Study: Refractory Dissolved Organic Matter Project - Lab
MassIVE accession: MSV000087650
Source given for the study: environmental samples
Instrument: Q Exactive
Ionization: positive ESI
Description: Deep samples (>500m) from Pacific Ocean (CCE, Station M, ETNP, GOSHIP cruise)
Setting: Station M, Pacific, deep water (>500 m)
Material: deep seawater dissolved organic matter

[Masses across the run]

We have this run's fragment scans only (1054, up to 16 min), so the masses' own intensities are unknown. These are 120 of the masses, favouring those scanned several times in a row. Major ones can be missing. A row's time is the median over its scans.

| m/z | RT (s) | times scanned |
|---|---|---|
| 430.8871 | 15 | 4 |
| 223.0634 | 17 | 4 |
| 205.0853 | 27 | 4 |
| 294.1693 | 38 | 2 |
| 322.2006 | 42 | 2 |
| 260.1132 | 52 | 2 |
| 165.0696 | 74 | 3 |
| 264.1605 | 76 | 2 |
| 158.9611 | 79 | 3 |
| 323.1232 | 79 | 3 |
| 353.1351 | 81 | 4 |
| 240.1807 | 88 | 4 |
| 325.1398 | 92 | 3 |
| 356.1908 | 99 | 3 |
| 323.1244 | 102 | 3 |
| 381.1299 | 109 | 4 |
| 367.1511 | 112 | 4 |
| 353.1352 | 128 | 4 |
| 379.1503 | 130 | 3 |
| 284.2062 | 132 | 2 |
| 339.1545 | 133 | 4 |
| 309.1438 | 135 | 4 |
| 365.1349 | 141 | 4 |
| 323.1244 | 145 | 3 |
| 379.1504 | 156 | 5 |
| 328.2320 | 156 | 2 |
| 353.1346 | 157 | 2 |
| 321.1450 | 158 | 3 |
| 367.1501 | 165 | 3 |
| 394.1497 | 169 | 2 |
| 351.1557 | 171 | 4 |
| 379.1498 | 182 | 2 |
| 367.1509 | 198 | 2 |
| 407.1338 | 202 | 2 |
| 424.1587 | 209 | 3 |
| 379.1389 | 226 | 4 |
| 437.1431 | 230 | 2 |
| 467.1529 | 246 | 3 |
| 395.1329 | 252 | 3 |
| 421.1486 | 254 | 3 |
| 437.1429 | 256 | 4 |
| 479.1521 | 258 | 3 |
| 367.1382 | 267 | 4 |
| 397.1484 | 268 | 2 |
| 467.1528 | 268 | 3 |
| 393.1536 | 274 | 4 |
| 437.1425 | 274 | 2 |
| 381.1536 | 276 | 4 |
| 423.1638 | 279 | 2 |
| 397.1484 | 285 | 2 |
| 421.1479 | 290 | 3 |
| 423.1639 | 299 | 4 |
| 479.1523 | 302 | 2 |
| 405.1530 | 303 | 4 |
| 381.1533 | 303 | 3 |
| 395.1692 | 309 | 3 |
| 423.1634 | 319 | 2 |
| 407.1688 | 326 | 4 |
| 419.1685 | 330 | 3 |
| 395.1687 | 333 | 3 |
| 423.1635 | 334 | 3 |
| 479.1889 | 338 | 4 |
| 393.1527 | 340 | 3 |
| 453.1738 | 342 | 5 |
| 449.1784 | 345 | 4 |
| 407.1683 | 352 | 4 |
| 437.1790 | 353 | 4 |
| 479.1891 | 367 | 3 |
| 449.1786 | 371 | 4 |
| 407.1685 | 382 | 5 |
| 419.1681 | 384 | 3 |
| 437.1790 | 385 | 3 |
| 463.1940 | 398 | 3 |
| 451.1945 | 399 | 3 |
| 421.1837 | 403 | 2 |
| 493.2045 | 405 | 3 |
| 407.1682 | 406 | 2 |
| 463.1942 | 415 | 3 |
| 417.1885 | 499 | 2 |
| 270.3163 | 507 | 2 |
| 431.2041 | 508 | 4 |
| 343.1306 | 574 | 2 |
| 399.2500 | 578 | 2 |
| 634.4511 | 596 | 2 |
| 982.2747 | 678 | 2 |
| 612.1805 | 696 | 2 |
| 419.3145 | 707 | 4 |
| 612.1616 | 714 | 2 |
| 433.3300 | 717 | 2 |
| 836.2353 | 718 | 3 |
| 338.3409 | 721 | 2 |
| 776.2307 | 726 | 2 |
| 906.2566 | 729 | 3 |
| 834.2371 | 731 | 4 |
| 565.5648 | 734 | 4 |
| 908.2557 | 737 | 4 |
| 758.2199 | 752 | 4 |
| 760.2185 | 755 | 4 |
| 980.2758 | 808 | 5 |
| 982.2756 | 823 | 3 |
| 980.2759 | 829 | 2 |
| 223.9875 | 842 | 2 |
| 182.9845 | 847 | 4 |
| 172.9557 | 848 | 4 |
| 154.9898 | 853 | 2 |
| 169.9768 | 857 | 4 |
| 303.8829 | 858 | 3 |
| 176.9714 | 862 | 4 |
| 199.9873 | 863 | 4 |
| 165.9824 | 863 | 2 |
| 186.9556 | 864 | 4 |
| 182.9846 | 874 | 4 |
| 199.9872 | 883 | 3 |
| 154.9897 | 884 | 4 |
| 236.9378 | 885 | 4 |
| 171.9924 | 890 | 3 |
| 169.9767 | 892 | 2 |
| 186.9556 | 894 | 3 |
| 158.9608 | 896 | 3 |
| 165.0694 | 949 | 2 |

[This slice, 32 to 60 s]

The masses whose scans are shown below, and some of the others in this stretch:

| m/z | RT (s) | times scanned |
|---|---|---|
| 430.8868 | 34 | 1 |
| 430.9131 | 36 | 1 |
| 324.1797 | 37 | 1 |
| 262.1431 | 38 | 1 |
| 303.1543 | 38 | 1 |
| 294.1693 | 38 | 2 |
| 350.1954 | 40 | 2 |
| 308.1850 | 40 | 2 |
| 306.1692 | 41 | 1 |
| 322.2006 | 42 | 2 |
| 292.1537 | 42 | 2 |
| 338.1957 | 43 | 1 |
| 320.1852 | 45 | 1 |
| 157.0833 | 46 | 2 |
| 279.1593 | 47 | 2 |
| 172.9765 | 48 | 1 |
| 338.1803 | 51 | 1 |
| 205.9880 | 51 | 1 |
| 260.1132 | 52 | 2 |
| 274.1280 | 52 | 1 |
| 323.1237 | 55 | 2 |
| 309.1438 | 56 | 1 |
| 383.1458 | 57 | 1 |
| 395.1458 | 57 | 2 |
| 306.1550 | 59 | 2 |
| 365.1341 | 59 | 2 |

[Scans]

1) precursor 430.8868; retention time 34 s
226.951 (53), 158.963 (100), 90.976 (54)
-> Reads as salt cluster ion (C3H6O11S2F3Na4+).

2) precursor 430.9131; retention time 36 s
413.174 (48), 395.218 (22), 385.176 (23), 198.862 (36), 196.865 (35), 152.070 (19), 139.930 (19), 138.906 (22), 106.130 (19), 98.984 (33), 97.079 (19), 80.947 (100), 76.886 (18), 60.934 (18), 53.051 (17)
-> Reads as salt cluster ion. A better scan would help confirm this.

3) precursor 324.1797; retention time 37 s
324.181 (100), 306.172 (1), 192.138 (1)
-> Best ion formula, uncertain: C17H26NO5+.
Annotated peaks:
- 192.138 C12H18NO+
- 324.181 C17H26NO5+ precursor

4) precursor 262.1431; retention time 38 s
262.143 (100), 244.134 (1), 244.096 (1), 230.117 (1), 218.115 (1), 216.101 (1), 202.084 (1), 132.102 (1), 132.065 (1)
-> Best ion formula, uncertain: C15H20NO3+.

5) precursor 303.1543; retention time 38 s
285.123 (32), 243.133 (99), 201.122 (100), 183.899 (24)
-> Likely formula C13H22N2O6 ([M+H]+, ion C13H23N2O6+).
Ranked candidates for C13H22N2O6 [M+H]+:
- CN=C1CC(O)(CO)CC(NC(C(=O)O)C(C)O)=C1OC: 0.29
- Palythinol, COC1=C(NC(C)CO)CC(O)(CO)CC1=NCC(=O)O: 0.04
- CC(=O)OCCCNC(=O)CC(=O)NCCCOC(C)=O: 0.04
- something else: 0.63
Annotated peaks:
- 201.122 C9H17N2O3+
- 243.133 C11H19N2O4+

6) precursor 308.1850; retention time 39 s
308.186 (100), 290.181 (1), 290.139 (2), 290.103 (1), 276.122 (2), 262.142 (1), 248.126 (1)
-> Best ion formula, uncertain: C17H26NO4+. A better scan would help confirm this.

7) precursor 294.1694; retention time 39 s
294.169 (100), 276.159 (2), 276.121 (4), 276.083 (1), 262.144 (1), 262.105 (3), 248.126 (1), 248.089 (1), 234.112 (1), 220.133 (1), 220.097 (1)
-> Best ion formula, uncertain: C16H24NO4+.

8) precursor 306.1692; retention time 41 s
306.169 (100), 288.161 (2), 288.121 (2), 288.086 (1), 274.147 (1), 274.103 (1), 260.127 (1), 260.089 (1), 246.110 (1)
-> Best ion formula, uncertain: C17H24NO4+. A better scan would help confirm this.

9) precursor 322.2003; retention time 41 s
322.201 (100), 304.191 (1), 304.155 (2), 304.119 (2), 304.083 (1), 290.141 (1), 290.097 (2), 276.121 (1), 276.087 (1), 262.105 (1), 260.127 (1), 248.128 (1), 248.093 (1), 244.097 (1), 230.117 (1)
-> Best ion formula, uncertain: C18H28NO4+.

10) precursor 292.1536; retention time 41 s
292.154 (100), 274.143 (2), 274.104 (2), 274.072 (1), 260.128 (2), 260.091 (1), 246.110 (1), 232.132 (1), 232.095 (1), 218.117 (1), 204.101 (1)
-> The ion is C16H22NO4+. A better scan would help confirm this.
Ranked candidates for C16H21NO4 [M+H]+:
- CCOC(=O)c1cc(C=CC(C)=CC(=O)OC)n(C)c1C: 0.14
- something else: 0.86
Annotated peaks:
- 204.101 C12H14NO2+
- 218.117 C13H16NO2+
- 232.095 C13H14NO3+
- 232.132 C14H18NO2+
- 246.110 C14H16NO3+
- 260.128 C15H18NO3+
- 274.143 C16H20NO3+
- 292.154 C16H22NO4+ precursor

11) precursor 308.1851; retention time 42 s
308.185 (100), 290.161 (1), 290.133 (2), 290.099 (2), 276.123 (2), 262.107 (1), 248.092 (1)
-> Best ion formula, uncertain: C17H26NO4+. A better scan would help confirm this.

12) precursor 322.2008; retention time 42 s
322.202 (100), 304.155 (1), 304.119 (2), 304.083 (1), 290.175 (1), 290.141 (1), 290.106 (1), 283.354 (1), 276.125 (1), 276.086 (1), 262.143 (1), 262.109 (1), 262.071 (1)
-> Best ion formula, uncertain: C18H28NO4+. A better scan would help confirm this.

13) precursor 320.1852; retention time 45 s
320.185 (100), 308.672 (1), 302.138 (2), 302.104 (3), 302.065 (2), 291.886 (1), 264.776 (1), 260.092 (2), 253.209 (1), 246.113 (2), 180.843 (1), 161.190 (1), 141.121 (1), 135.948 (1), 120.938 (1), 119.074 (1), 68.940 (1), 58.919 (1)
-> Best ion formula, uncertain: C18H26NO4+. A better scan would help confirm this.

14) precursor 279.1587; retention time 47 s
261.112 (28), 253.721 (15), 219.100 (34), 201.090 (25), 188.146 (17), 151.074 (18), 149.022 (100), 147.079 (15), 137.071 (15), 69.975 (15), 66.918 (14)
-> Likely formula C16H22O4 ([M+H]+, ion C16H23O4+). Class: Benzene and substituted derivatives.
Ranked candidates for C16H22O4 [M+H]+:
- Diisobutyl phthalate, CC(C)COC(=O)c1ccccc1C(=O)OCC(C)C: 0.16
- Octyl hydrogen phthalate, CCCCCCCCOC(=O)c1ccccc1C(=O)O: 0.04
- Dibutyl phthalate, CCCCOC(=O)c1ccccc1C(=O)OCCCC: 0.03
- something else: 0.77
Annotated peaks:
- 147.079 C10H11O+
- 149.022 C8H5O3+
- 151.074 C9H11O2+
- 201.090 C13H13O2+
- 219.100 C13H15O3+

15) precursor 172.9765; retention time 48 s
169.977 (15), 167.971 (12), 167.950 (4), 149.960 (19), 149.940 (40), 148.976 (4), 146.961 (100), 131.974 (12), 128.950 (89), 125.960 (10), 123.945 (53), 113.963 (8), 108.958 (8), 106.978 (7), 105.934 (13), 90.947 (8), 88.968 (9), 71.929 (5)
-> Reads as inorganic or metal-containing ion.

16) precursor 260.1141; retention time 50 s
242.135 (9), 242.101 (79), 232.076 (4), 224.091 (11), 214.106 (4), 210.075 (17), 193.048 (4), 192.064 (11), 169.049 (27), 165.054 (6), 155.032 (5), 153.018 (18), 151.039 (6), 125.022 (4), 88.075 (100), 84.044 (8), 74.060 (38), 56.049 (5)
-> Fragments with one fitting formula: 169.049 C8H9O4+, 88.075 C4H10NO+, 84.044 C4H6NO+, 74.060 C3H8NO+, 56.049 C3H6N+.

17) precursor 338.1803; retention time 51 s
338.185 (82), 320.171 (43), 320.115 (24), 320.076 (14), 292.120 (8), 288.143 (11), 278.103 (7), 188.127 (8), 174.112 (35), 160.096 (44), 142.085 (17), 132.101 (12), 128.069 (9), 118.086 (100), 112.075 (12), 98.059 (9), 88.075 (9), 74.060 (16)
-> Fragments with one fitting formula: 174.112 C8H16NO3+, 160.096 C7H14NO3+, 142.085 C7H12NO2+, 132.101 C6H14NO2+, 118.086 C5H12NO2+, 88.075 C4H10NO+, 74.060 C3H8NO+.

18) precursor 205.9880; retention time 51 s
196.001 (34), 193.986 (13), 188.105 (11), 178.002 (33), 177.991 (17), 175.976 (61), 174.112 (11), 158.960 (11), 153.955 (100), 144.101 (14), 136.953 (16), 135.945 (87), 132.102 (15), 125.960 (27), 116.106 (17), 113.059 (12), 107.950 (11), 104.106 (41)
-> Reads as inorganic or metal-containing ion.

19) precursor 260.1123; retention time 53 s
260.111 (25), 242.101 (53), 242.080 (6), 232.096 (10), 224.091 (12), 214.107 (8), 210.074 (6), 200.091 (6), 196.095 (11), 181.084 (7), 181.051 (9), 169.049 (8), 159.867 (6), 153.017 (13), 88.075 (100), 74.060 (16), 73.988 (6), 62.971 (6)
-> Losses from the precursor: H2O to 242.101, 2 H2O to 224.091, CH2O2 + H2O to 196.095. Tentative formulas, best first: C11H18NO6+ 0.95. Top candidate: [M+H]+ of C11H17NO6. Assuming C11H18NO6+: assigned product ions: 242.101 C11H16NO5+, 224.091 C11H14NO4+, 214.107 C10H16NO4+, 210.074 C10H12NO4+, 200.091 C9H14NO4+, 196.095 C10H14NO3+, 169.049 C8H9O4+, 88.075 C4H10NO+, 74.060 C3H8NO+, 73.988 CNO3+.

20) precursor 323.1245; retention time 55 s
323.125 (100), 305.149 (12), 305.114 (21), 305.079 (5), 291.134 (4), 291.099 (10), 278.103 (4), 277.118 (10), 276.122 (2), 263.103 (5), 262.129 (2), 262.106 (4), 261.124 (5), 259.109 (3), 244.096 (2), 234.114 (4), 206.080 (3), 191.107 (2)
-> Best ion formula, uncertain: C18H20NaO4+.
Annotated peaks:
- 191.107 C12H15O2+
- 261.124 C17H18NaO+
- 263.103 C16H16NaO2+
- 277.118 C17H18NaO2+
- 291.099 C17H16NaO3+
- 305.114 C18H18NaO3+
- 323.125 C18H20NaO4+ precursor

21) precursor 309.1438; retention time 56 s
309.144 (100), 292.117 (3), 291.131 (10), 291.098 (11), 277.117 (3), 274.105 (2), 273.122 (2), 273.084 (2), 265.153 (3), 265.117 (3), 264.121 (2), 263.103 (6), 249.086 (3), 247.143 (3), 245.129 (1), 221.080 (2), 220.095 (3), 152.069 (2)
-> The ion is C15H21N2O5+.

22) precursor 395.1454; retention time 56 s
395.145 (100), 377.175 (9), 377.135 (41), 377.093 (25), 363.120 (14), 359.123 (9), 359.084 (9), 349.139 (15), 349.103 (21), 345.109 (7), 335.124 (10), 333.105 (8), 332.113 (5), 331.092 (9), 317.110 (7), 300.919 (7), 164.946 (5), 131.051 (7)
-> Reads as metal adduct ion.

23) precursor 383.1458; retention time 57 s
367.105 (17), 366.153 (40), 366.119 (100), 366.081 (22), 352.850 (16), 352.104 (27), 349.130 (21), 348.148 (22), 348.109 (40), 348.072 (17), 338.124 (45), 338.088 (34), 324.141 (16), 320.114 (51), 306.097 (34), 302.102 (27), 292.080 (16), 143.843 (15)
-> Losses from the precursor: NH3 to 366.119, CH5N to 352.104, CH3NO to 338.124, C2H7N to 338.088.

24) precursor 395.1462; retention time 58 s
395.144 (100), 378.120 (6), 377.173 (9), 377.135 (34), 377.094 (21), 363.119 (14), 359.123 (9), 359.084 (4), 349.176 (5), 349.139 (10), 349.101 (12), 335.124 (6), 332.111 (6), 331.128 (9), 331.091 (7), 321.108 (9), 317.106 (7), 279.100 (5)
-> Reads as metal adduct ion.

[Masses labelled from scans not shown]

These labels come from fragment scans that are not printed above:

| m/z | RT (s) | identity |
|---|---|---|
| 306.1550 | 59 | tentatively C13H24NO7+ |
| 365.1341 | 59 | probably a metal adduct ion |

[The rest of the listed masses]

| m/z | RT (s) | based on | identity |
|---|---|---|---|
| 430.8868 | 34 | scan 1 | probably a salt cluster ion |
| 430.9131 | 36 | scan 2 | probably a salt cluster ion |
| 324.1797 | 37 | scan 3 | tentatively C17H26NO5+ |
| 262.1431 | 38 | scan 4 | tentatively C15H20NO3+ |
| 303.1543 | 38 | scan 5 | probably C13H22N2O6 [M+H]+ |
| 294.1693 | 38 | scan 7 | tentatively C16H24NO4+ |
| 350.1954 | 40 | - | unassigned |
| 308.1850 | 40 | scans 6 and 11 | tentatively C17H26NO4+ |
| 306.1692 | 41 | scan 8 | tentatively C17H24NO4+ |
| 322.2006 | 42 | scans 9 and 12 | tentatively C18H28NO4+ |
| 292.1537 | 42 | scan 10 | probably C16H22NO4+ |
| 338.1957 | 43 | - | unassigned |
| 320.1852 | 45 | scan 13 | tentatively C18H26NO4+ |
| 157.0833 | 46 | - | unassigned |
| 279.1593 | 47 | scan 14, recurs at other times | probably C16H22O4 [M+H]+ (perhaps background, or a peak's tail) |
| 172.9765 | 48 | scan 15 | probably an inorganic or metal-containing ion |
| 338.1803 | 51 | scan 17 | unassigned |
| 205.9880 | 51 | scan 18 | probably an inorganic or metal-containing ion |
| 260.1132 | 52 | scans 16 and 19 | unassigned |
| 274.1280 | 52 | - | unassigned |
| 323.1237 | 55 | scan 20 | tentatively C18H20NaO4+ |
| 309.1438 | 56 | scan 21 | probably C15H21N2O5+ |
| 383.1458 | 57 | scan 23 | unassigned |
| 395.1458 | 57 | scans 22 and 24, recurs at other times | probably a metal adduct ion (perhaps background, or a peak's tail) |